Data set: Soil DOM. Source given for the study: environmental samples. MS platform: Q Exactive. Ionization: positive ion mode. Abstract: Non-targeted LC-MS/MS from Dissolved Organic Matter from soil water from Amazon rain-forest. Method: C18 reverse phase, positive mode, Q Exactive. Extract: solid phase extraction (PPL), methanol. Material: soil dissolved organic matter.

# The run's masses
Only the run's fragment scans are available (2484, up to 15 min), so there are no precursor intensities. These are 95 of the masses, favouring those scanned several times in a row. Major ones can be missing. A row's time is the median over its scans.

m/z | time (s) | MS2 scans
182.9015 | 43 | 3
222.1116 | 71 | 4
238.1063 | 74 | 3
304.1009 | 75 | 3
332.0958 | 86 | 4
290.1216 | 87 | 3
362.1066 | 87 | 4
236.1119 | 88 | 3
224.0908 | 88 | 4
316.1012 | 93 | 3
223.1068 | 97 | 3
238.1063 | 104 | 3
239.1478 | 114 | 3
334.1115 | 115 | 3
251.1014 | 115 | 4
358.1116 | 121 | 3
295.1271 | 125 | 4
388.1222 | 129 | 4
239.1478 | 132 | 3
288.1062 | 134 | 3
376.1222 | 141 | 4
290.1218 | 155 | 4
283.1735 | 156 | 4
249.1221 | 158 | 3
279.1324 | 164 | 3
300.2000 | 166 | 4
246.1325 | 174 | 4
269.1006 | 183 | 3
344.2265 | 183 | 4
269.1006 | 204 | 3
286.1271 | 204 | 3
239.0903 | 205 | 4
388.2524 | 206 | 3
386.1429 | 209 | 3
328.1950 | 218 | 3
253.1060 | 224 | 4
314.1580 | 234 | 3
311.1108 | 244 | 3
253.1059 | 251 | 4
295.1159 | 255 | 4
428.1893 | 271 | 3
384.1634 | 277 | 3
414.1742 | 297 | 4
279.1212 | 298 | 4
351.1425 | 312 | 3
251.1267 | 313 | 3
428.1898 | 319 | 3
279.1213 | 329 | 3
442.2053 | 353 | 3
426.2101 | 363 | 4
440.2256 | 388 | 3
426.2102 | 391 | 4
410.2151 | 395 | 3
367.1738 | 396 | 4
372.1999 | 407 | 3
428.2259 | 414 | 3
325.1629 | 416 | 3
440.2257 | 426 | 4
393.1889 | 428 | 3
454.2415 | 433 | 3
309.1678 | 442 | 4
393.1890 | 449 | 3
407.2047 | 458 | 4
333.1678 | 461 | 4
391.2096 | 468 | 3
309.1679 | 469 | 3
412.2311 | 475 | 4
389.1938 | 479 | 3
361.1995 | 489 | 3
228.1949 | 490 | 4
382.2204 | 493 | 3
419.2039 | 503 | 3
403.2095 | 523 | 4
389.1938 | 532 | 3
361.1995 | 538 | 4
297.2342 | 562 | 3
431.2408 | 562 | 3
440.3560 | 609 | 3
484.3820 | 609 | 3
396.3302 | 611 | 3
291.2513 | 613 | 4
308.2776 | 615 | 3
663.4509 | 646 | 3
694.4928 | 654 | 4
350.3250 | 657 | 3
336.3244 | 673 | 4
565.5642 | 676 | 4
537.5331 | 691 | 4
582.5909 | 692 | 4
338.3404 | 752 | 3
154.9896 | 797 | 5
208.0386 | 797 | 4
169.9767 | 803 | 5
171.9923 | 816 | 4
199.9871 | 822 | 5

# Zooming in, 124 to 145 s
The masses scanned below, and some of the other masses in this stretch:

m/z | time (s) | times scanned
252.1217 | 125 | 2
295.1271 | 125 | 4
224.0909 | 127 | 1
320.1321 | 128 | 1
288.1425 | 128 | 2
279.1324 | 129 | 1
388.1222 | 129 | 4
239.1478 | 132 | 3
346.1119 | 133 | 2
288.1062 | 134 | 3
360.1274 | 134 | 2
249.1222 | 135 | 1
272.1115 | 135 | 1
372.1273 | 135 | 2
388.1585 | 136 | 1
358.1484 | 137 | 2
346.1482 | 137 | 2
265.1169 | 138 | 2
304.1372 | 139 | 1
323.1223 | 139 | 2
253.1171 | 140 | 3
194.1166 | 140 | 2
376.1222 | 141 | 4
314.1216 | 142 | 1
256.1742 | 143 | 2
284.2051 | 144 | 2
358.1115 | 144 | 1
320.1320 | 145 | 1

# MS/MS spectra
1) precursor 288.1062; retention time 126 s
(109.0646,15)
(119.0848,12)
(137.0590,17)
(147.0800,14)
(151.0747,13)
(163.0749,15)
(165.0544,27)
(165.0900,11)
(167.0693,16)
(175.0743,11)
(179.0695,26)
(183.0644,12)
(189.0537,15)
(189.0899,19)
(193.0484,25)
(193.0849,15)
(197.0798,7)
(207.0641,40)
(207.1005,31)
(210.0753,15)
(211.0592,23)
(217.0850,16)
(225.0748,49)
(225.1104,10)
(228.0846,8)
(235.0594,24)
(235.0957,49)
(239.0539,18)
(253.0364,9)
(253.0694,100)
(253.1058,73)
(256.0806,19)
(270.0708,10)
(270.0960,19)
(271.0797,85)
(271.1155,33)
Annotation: C12H18NO7+; most likely C12H14O7 as [M+NH4]+. No structure assigned. (p = 0.85).
Peaks: 109.0646 C7H9O+; 119.0848 C9H11+; 137.0590 C8H9O2+; 147.0800 C10H11O+; 151.0747 C9H11O2+; 163.0749 C10H11O2+; 165.0544 C9H9O3+; 165.0900 C10H13O2+; 167.0693 C9H11O3+; 175.0743 C11H11O2+; 179.0695 C10H11O3+; 183.0644 C9H11O4+; 189.0537 C11H9O3+; 193.0484 C10H9O4+; 193.0849 C11H13O3+ loss of CH5NO4; 197.0798 C10H13O4+ loss of C2H5NO3; 207.0641 C11H11O4+; 210.0753 C10H12NO4+ loss of C2H6O3; 211.0592 C10H11O5+ loss of C2H7NO2; 225.0748 C11H13O5+ loss of CH5NO2; 235.0594 C12H11O5+ loss of 2 H2O + NH3; 239.0539 C11H11O6+; 253.0694 C12H13O6+ loss of H2O + NH3; 256.0806 C11H14NO6+ loss of CH4O; 270.0960 C12H16NO6+ loss of H2O; 271.0797 C12H15O7+ loss of NH3

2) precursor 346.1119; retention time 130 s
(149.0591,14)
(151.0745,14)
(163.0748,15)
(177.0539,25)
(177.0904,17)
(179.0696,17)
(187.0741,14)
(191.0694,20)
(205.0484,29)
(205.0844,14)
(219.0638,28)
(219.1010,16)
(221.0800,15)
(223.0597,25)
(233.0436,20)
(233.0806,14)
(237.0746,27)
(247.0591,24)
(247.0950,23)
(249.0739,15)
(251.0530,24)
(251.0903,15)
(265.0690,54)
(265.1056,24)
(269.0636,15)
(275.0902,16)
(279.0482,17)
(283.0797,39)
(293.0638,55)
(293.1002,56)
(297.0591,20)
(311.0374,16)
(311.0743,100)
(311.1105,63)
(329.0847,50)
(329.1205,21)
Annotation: C14H20NO9+; most likely C14H16O9 as [M+NH4]+. No structure assigned. (p = 0.98).
Peaks: 149.0591 C9H9O2+; 151.0745 C9H11O2+; 163.0748 C10H11O2+; 177.0539 C10H9O3+; 177.0904 C11H13O2+; 179.0696 C10H11O3+; 187.0741 C12H11O2+; 191.0694 C11H11O3+; 205.0484 C11H9O4+; 205.0844 C12H13O3+; 219.0638 C12H11O4+; 219.1010 C13H15O3+; 221.0800 C12H13O4+; 223.0597 C11H11O5+; 233.0436 C12H9O5+; 233.0806 C13H13O4+; 237.0746 C12H13O5+; 247.0591 C13H11O5+; 249.0739 C13H13O5+; 251.0903 C13H15O5+ loss of CH5NO4; 265.0690 C13H13O6+; 269.0636 C12H13O7+ loss of C2H7NO2; 279.0482 C13H11O7+; 283.0797 C13H15O7+ loss of CH5NO2; 293.0638 C14H13O7+ loss of 2 H2O + NH3; 297.0591 C13H13O8+; 311.0743 C14H15O8+ loss of H2O + NH3; 329.0847 C14H17O9+ loss of NH3

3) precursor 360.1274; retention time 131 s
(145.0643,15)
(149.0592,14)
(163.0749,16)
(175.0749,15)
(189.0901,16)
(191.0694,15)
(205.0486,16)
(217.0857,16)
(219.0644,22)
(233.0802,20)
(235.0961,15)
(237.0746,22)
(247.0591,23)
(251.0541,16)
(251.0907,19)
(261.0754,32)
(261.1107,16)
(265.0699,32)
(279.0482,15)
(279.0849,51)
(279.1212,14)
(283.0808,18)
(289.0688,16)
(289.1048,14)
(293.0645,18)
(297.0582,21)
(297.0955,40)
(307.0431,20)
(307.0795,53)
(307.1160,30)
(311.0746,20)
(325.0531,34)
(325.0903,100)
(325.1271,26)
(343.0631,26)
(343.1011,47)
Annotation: C15H22NO9+; most likely C15H18O9 as [M+NH4]+. No structure assigned. (p = 0.96).
Peaks: 145.0643 C10H9O+; 149.0592 C9H9O2+; 163.0749 C10H11O2+; 175.0749 C11H11O2+; 189.0901 C12H13O2+; 191.0694 C11H11O3+; 217.0857 C13H13O3+; 219.0644 C12H11O4+; 233.0802 C13H13O4+; 235.0961 C13H15O4+; 237.0746 C12H13O5+; 247.0591 C13H11O5+; 251.0541 C12H11O6+; 251.0907 C13H15O5+; 261.0754 C14H13O5+; 265.0699 C13H13O6+; 279.0482 C13H11O7+; 279.0849 C14H15O6+; 283.0808 C13H15O7+ loss of C2H7NO2; 289.0688 C15H13O6+; 293.0645 C14H13O7+; 297.0955 C14H17O7+ loss of CH5NO2; 307.0795 C15H15O7+ loss of 2 H2O + NH3; 311.0746 C14H15O8+; 325.0903 C15H17O8+ loss of H2O + NH3; 343.1011 C15H19O9+ loss of NH3

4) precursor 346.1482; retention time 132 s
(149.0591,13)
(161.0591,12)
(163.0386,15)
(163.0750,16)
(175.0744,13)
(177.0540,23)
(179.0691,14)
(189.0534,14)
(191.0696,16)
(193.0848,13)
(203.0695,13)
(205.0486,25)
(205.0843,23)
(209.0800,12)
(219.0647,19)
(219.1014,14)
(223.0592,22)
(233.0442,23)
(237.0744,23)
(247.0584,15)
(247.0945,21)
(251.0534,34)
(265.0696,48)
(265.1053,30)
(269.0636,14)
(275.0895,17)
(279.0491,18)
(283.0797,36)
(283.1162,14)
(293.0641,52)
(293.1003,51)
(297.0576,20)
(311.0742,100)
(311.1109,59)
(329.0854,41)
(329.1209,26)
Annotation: Reads as metal adduct ion. (p = 0.69)

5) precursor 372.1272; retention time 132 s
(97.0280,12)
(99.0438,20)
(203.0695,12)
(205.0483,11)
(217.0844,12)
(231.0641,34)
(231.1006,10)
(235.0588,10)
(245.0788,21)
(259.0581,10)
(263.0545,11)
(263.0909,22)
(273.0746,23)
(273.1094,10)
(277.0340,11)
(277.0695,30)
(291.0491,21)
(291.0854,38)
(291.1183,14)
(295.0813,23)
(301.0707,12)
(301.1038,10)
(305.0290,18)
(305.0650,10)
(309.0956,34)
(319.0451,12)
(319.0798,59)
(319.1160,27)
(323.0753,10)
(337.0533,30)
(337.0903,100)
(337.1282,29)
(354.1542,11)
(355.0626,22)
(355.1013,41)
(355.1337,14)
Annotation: Neutral losses: NH3 to 355.1013, H2O + NH3 to 337.0903. Tentative formulas, best first: C16H22NO9+, score 0.67. Assuming C16H22NO9+: assigned product ions: 355.1013 C16H19O9+, 337.0903 C16H17O8+, 323.0753 C15H15O8+, 319.0798 C16H15O7+, 309.0956 C15H17O7+, 305.0650 C15H13O7+, 291.0854 C15H15O6+, 291.0491 C14H11O7+, 277.0695 C14H13O6+, 277.0340 C13H9O7+, 273.0746 C15H13O5+, 263.0909 C14H15O5+, 263.0545 C13H11O6+, 259.0581 C14H11O5+, 235.0588 C12H11O5+, 231.1006 C14H15O3+, 231.0641 C13H11O4+, 217.0844 C13H13O3+, 205.0483 C11H9O4+, 203.0695 C12H11O3+, 99.0438 C5H7O2+, 97.0280 C5H5O2+.

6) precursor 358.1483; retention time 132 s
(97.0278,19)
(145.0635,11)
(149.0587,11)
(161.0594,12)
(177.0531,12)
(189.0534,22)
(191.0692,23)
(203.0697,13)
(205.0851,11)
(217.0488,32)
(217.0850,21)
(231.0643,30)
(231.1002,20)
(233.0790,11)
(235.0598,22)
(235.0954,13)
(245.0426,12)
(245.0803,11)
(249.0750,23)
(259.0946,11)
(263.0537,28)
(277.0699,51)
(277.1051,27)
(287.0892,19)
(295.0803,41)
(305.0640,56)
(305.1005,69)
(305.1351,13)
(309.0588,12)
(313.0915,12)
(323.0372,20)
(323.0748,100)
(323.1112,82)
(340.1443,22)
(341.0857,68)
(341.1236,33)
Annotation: Reads as metal adduct ion. (p = 0.62)

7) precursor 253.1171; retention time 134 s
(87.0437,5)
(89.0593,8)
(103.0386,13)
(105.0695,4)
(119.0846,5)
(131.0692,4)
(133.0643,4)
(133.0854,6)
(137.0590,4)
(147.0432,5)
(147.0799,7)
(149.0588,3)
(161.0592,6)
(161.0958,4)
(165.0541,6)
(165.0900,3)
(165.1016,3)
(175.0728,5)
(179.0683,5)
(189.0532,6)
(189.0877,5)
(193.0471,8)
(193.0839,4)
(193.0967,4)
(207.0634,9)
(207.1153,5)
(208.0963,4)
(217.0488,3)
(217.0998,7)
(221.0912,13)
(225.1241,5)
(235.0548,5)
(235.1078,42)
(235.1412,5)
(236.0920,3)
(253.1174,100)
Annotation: The ion is C12H17N2O4+. (p = 0.97).
Peaks: 87.0437 C4H7O2+; 89.0593 C4H9O2+; 103.0386 C4H7O3+; 105.0695 C8H9+; 119.0846 C9H11+; 131.0692 C6H11O3+; 133.0643 C9H9O+; 133.0854 C6H13O3+; 137.0590 C8H9O2+; 147.0432 C9H7O2+; 147.0799 C10H11O+; 149.0588 C9H9O2+; 161.0592 C10H9O2+ loss of C2H8N2O2; 161.0958 C11H13O+ loss of CH4N2O3; 165.0541 C9H9O3+ loss of C3H8N2O; 165.0900 C10H13O2+ loss of C2H4N2O2; 165.1016 C9H13N2O+ loss of C3H4O3; 189.0532 C11H9O3+; 193.0967 C10H13N2O2+ loss of C2H4O2; 207.0634 C11H11O4+ loss of CH6N2; 208.0963 C11H14NO3+ loss of CH3NO; 221.0912 C11H13N2O3+ loss of CH4O; 253.1174 C12H17N2O4+ precursor
Possible structures for C12H16N2O4 [M+H]+ (probability): 3-ethyl-2,5-pyrazinedipropanoic acid, CCc1nc(CCC(=O)O)cnc1CCC(=O)O 0.13; other 0.87

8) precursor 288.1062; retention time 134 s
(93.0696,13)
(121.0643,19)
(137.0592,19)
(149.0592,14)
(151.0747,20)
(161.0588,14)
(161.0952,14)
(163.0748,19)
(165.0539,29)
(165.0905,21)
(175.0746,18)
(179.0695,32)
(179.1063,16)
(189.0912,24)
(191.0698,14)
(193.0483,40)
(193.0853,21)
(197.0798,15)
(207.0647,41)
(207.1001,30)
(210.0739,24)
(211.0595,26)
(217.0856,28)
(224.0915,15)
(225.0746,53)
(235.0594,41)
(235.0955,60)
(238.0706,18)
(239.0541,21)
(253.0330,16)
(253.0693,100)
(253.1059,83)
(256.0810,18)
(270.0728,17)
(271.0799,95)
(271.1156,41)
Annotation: C12H18NO7+; most likely C12H14O7 as [M+NH4]+. No structure assigned. (p = 0.84).
Peaks: 93.0696 C7H9+; 121.0643 C8H9O+; 137.0592 C8H9O2+; 149.0592 C9H9O2+; 151.0747 C9H11O2+; 161.0588 C10H9O2+; 161.0952 C11H13O+; 163.0748 C10H11O2+; 165.0539 C9H9O3+; 165.0905 C10H13O2+; 175.0746 C11H11O2+; 179.0695 C10H11O3+; 179.1063 C11H15O2+; 191.0698 C11H11O3+; 193.0483 C10H9O4+; 193.0853 C11H13O3+ loss of CH5NO4; 197.0798 C10H13O4+ loss of C2H5NO3; 207.0647 C11H11O4+; 211.0595 C10H11O5+ loss of C2H7NO2; 224.0915 C11H14NO4+ loss of CH2O2 + H2O; 225.0746 C11H13O5+ loss of CH5NO2; 235.0594 C12H11O5+ loss of 2 H2O + NH3; 238.0706 C11H12NO5+; 239.0541 C11H11O6+; 253.0693 C12H13O6+ loss of H2O + NH3; 256.0810 C11H14NO6+ loss of CH4O; 270.0728 C12H14O7+•; 271.0799 C12H15O7+ loss of NH3

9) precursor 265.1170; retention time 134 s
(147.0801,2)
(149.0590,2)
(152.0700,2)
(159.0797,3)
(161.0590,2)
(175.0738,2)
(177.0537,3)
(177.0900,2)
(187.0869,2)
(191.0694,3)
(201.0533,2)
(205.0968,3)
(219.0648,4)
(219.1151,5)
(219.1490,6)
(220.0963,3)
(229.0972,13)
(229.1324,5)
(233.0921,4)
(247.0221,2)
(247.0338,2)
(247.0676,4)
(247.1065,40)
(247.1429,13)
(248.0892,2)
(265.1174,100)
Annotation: The ion is C13H17N2O4+. (p = 0.99).
Peaks: 147.0801 C10H11O+; 149.0590 C9H9O2+; 152.0700 C8H10NO2+; 159.0797 C11H11O+; 161.0590 C10H9O2+; 175.0738 C11H11O2+ loss of C2H6N2O2; 177.0537 C10H9O3+ loss of C3H8N2O; 177.0900 C11H13O2+ loss of C2H4N2O2; 191.0694 C11H11O3+ loss of C2H6N2O; 201.0533 C12H9O3+; 205.0968 C11H13N2O2+ loss of C2H4O2; 219.0648 C12H11O4+ loss of CH6N2; 220.0963 C12H14NO3+ loss of CH3NO; 229.0972 C13H13N2O2+ loss of 2 H2O; 247.1065 C13H15N2O3+ loss of H2O; 265.1174 C13H17N2O4+ precursor

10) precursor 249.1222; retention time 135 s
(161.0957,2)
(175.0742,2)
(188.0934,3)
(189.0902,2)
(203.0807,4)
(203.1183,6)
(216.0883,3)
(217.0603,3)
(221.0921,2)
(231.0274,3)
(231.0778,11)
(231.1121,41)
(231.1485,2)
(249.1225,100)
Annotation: The ion is C13H17N2O3+. May be an in-source fragment. (p = 1.00).
Peaks: 161.0957 C11H13O+ loss of C2H4N2O2; 175.0742 C11H11O2+ loss of C2H6N2O; 189.0902 C12H13O2+ loss of CH4N2O; 203.0807 C11H11N2O2+ loss of C2H6O; 221.0921 C11H13N2O3+ loss of C2H4; 231.1121 C13H15N2O2+ loss of H2O; 249.1225 C13H17N2O3+ precursor

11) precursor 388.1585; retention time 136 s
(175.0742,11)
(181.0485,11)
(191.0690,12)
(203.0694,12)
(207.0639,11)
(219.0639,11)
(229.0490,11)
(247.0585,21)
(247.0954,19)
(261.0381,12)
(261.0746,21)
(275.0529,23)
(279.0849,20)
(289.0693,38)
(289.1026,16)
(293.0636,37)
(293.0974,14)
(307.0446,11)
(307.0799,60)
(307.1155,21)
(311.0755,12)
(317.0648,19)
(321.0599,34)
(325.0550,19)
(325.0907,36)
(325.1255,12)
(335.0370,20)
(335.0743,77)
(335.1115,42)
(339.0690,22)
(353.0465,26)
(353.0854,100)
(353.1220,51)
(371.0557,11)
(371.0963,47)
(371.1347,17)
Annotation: Ion formula probably C17H26NO9+.

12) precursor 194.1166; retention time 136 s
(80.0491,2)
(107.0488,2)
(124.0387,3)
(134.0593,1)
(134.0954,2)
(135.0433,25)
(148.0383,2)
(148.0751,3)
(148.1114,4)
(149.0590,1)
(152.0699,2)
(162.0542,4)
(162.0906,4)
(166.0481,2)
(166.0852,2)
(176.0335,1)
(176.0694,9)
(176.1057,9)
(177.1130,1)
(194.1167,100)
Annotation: C11H16NO2+; most likely C11H15NO2 as [M+H]+. No structure assigned. (p = 0.81).
Peaks: 80.0491 C5H6N+; 107.0488 C7H7O+ loss of C4H9NO; 124.0387 C6H6NO2+ loss of C5H10; 134.0593 C8H8NO+ loss of C3H8O; 134.0954 C9H12N+ loss of C2H4O2; 135.0433 C8H7O2+ loss of C3H9N; 148.0751 C9H10NO+ loss of C2H6O; 148.1114 C10H14N+ loss of CH2O2; 149.0590 C9H9O2+ loss of C2H7N; 152.0699 C8H10NO2+ loss of C3H6; 162.0906 C10H12NO+ loss of CH4O; 166.0852 C9H12NO2+ loss of C2H4; 176.1057 C11H14NO+ loss of H2O; 194.1167 C11H16NO2+ precursor
Possible structures for C11H15NO2 [M+H]+ (probability): 2-phenyl-2-(propylamino)acetic acid, CCCNC(C(=O)O)c1ccccc1 0.13; 2-phenyl-2-(trimethylazaniumyl)acetate, C[N+](C)(C)C(C(=O)[O-])c1ccccc1 0.07; other 0.80

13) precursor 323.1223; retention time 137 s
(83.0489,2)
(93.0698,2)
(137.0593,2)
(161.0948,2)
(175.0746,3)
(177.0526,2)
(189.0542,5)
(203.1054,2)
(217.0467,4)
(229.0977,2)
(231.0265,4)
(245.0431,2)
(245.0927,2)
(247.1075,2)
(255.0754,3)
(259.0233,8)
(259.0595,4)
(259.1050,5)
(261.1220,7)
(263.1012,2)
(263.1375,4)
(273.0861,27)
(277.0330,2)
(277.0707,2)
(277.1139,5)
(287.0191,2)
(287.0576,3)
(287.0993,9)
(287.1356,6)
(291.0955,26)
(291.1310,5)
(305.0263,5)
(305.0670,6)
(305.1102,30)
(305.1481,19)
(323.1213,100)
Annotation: The ion is C15H19N2O6+. A better scan would help confirm this.

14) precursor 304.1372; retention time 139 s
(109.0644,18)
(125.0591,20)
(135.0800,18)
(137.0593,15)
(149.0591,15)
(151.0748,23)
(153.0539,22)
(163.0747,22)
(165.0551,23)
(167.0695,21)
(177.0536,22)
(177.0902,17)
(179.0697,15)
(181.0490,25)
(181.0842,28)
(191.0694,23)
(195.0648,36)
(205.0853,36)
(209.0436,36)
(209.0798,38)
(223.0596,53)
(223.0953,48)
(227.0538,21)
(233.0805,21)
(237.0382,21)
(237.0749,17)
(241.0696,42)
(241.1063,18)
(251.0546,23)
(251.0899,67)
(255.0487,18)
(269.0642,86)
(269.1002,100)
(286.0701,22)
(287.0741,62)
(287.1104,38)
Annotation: C13H22NO7+; most likely C13H18O7 as [M+NH4]+. No structure assigned. (p = 0.84).
Peaks: 109.0644 C7H9O+; 125.0591 C7H9O2+; 135.0800 C9H11O+; 137.0593 C8H9O2+; 149.0591 C9H9O2+; 151.0748 C9H11O2+; 153.0539 C8H9O3+; 163.0747 C10H11O2+; 167.0695 C9H11O3+; 177.0536 C10H9O3+; 177.0902 C11H13O2+; 179.0697 C10H11O3+; 181.0842 C10H13O3+; 191.0694 C11H11O3+; 195.0648 C10H11O4+; 205.0853 C12H13O3+; 209.0436 C10H9O5+; 209.0798 C11H13O4+; 223.0596 C11H11O5+; 223.0953 C12H15O4+; 227.0538 C10H11O6+; 233.0805 C13H13O4+; 237.0749 C12H13O5+; 241.0696 C11H13O6+; 241.1063 C12H17O5+ loss of CH5NO2; 251.0899 C13H15O5+ loss of 2 H2O + NH3; 269.1002 C13H17O6+ loss of H2O + NH3; 287.1104 C13H19O7+ loss of NH3

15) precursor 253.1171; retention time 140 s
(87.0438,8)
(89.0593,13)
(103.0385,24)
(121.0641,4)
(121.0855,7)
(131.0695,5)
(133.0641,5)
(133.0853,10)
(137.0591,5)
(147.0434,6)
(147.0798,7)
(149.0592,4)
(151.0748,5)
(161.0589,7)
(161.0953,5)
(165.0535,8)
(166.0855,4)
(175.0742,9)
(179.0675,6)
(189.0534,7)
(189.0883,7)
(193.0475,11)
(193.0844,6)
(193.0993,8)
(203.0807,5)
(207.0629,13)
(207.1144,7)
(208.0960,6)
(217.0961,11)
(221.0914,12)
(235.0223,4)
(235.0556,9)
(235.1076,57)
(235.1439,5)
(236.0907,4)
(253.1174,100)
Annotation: C12H17N2O4+; most likely C12H16N2O4 as [M+H]+. No structure assigned. (p = 0.83).
Peaks: 87.0438 C4H7O2+; 89.0593 C4H9O2+; 103.0385 C4H7O3+; 121.0641 C8H9O+; 121.0855 C5H13O3+; 131.0695 C6H11O3+; 133.0641 C9H9O+; 133.0853 C6H13O3+; 137.0591 C8H9O2+; 147.0434 C9H7O2+; 147.0798 C10H11O+; 149.0592 C9H9O2+; 151.0748 C9H11O2+; 161.0589 C10H9O2+ loss of C2H8N2O2; 161.0953 C11H13O+ loss of CH4N2O3; 165.0535 C9H9O3+ loss of C3H8N2O; 166.0855 C9H12NO2+ loss of C3H5NO2; 175.0742 C11H11O2+ loss of CH6N2O2; 189.0534 C11H9O3+; 193.0844 C11H13O3+ loss of CH4N2O; 203.0807 C11H11N2O2+; 208.0960 C11H14NO3+ loss of CH3NO; 217.0961 C12H13N2O2+ loss of 2 H2O; 221.0914 C11H13N2O3+ loss of CH4O; 235.1076 C12H15N2O3+ loss of H2O; 236.0907 C12H14NO4+ loss of NH3; 253.1174 C12H17N2O4+ precursor
Possible structures for C12H16N2O4 [M+H]+ (probability): 3-ethyl-2,5-pyrazinedipropanoic acid, CCc1nc(CCC(=O)O)cnc1CCC(=O)O 0.42; other 0.58

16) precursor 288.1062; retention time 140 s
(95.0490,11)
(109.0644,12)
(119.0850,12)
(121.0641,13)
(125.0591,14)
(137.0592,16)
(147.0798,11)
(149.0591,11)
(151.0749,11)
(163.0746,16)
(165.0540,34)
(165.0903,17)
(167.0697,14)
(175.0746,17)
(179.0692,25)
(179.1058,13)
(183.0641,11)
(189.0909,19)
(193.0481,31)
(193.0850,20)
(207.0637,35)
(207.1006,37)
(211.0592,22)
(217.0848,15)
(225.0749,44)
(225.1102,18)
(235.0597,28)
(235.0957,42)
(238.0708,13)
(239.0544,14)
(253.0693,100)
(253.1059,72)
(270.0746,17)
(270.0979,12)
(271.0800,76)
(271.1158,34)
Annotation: C12H18NO7+; most likely C12H14O7 as [M+NH4]+. No structure assigned. (p = 0.84).
Peaks: 95.0490 C6H7O+; 109.0644 C7H9O+; 119.0850 C9H11+; 121.0641 C8H9O+; 125.0591 C7H9O2+; 137.0592 C8H9O2+; 147.0798 C10H11O+; 149.0591 C9H9O2+; 151.0749 C9H11O2+; 163.0746 C10H11O2+; 165.0540 C9H9O3+; 165.0903 C10H13O2+; 167.0697 C9H11O3+; 175.0746 C11H11O2+; 179.0692 C10H11O3+; 179.1058 C11H15O2+; 183.0641 C9H11O4+; 193.0481 C10H9O4+; 193.0850 C11H13O3+ loss of CH5NO4; 207.0637 C11H11O4+; 211.0592 C10H11O5+ loss of C2H7NO2; 225.0749 C11H13O5+ loss of CH5NO2; 235.0597 C12H11O5+ loss of 2 H2O + NH3; 238.0708 C11H12NO5+; 239.0544 C11H11O6+; 253.0693 C12H13O6+ loss of H2O + NH3; 271.0800 C12H15O7+ loss of NH3

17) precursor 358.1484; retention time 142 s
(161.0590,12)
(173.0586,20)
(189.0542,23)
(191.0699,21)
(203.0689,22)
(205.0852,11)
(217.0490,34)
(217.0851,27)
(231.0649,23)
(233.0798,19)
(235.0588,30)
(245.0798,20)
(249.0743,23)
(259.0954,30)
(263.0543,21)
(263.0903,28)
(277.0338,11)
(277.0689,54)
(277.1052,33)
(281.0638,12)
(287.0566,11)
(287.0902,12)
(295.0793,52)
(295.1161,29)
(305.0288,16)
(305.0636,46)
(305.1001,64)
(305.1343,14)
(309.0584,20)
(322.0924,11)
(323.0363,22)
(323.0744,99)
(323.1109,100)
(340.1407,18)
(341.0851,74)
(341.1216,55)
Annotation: Reads as metal adduct ion. (p = 0.62)

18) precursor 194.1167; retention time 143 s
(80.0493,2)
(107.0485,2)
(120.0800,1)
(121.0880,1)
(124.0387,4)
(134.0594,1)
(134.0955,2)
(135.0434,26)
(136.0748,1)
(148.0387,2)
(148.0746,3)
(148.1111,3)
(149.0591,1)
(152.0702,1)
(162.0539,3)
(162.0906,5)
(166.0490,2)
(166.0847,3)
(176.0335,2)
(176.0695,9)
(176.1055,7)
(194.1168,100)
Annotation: C11H16NO2+; most likely C11H15NO2 as [M+H]+. No structure assigned. (p = 0.80).
Peaks: 80.0493 C5H6N+; 107.0485 C7H7O+ loss of C4H9NO; 120.0800 C8H10N+ loss of C3H6O2; 124.0387 C6H6NO2+ loss of C5H10; 134.0594 C8H8NO+ loss of C3H8O; 134.0955 C9H12N+ loss of C2H4O2; 135.0434 C8H7O2+ loss of C3H9N; 136.0748 C8H10NO+ loss of C3H6O; 148.0746 C9H10NO+ loss of C2H6O; 148.1111 C10H14N+ loss of CH2O2; 149.0591 C9H9O2+ loss of C2H7N; 152.0702 C8H10NO2+ loss of C3H6; 162.0906 C10H12NO+ loss of CH4O; 166.0847 C9H12NO2+ loss of C2H4; 176.1055 C11H14NO+ loss of H2O; 194.1168 C11H16NO2+ precursor
Possible structures for C11H15NO2 [M+H]+ (probability): 2-phenyl-2-(propylamino)acetic acid, CCCNC(C(=O)O)c1ccccc1 0.13; 2-phenyl-2-(trimethylazaniumyl)acetate, C[N+](C)(C)C(C(=O)[O-])c1ccccc1 0.07; other 0.80

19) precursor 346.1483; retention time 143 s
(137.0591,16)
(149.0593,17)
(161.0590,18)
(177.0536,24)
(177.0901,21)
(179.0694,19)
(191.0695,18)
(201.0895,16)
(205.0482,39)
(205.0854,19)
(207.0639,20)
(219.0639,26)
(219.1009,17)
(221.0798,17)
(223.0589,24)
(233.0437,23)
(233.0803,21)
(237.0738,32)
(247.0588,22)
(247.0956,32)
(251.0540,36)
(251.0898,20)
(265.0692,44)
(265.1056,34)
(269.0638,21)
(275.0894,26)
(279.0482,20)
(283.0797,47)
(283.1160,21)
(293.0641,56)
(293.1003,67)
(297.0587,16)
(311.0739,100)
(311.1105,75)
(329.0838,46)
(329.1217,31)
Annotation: Reads as metal adduct ion. (p = 0.69)

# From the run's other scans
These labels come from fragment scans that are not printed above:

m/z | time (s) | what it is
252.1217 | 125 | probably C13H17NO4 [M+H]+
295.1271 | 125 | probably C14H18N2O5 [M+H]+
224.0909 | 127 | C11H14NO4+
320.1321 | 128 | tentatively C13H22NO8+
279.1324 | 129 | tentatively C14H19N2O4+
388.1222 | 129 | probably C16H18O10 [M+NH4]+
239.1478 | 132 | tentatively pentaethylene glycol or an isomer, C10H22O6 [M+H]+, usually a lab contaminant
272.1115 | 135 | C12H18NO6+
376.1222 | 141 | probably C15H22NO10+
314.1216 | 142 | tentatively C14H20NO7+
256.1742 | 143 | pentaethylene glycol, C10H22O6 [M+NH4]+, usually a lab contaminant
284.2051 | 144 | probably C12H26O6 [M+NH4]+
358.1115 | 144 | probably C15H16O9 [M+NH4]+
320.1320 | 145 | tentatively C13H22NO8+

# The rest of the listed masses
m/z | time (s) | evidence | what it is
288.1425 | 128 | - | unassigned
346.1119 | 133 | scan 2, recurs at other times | probably C14H16O9 [M+NH4]+ (perhaps background, or a peak's tail)
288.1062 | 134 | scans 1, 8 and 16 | probably C12H14O7 [M+NH4]+
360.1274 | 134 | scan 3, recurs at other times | probably C15H18O9 [M+NH4]+ (perhaps background, or a peak's tail)
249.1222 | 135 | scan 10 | C13H17N2O3+
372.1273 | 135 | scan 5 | unassigned
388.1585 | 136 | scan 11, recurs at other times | tentatively C17H26NO9+ (perhaps background, or a peak's tail)
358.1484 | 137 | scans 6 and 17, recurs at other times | probably a metal adduct ion (perhaps background, or a peak's tail)
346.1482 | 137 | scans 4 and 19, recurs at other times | probably a metal adduct ion (perhaps background, or a peak's tail)
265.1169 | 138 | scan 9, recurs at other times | C13H17N2O4+ (perhaps background, or a peak's tail)
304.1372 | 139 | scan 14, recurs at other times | probably C13H18O7 [M+NH4]+ (perhaps background, or a peak's tail)
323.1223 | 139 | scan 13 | probably C15H19N2O6+
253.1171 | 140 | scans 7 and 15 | probably C12H16N2O4 [M+H]+
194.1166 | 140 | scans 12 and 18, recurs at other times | probably C11H15NO2 [M+H]+ (perhaps background, or a peak's tail)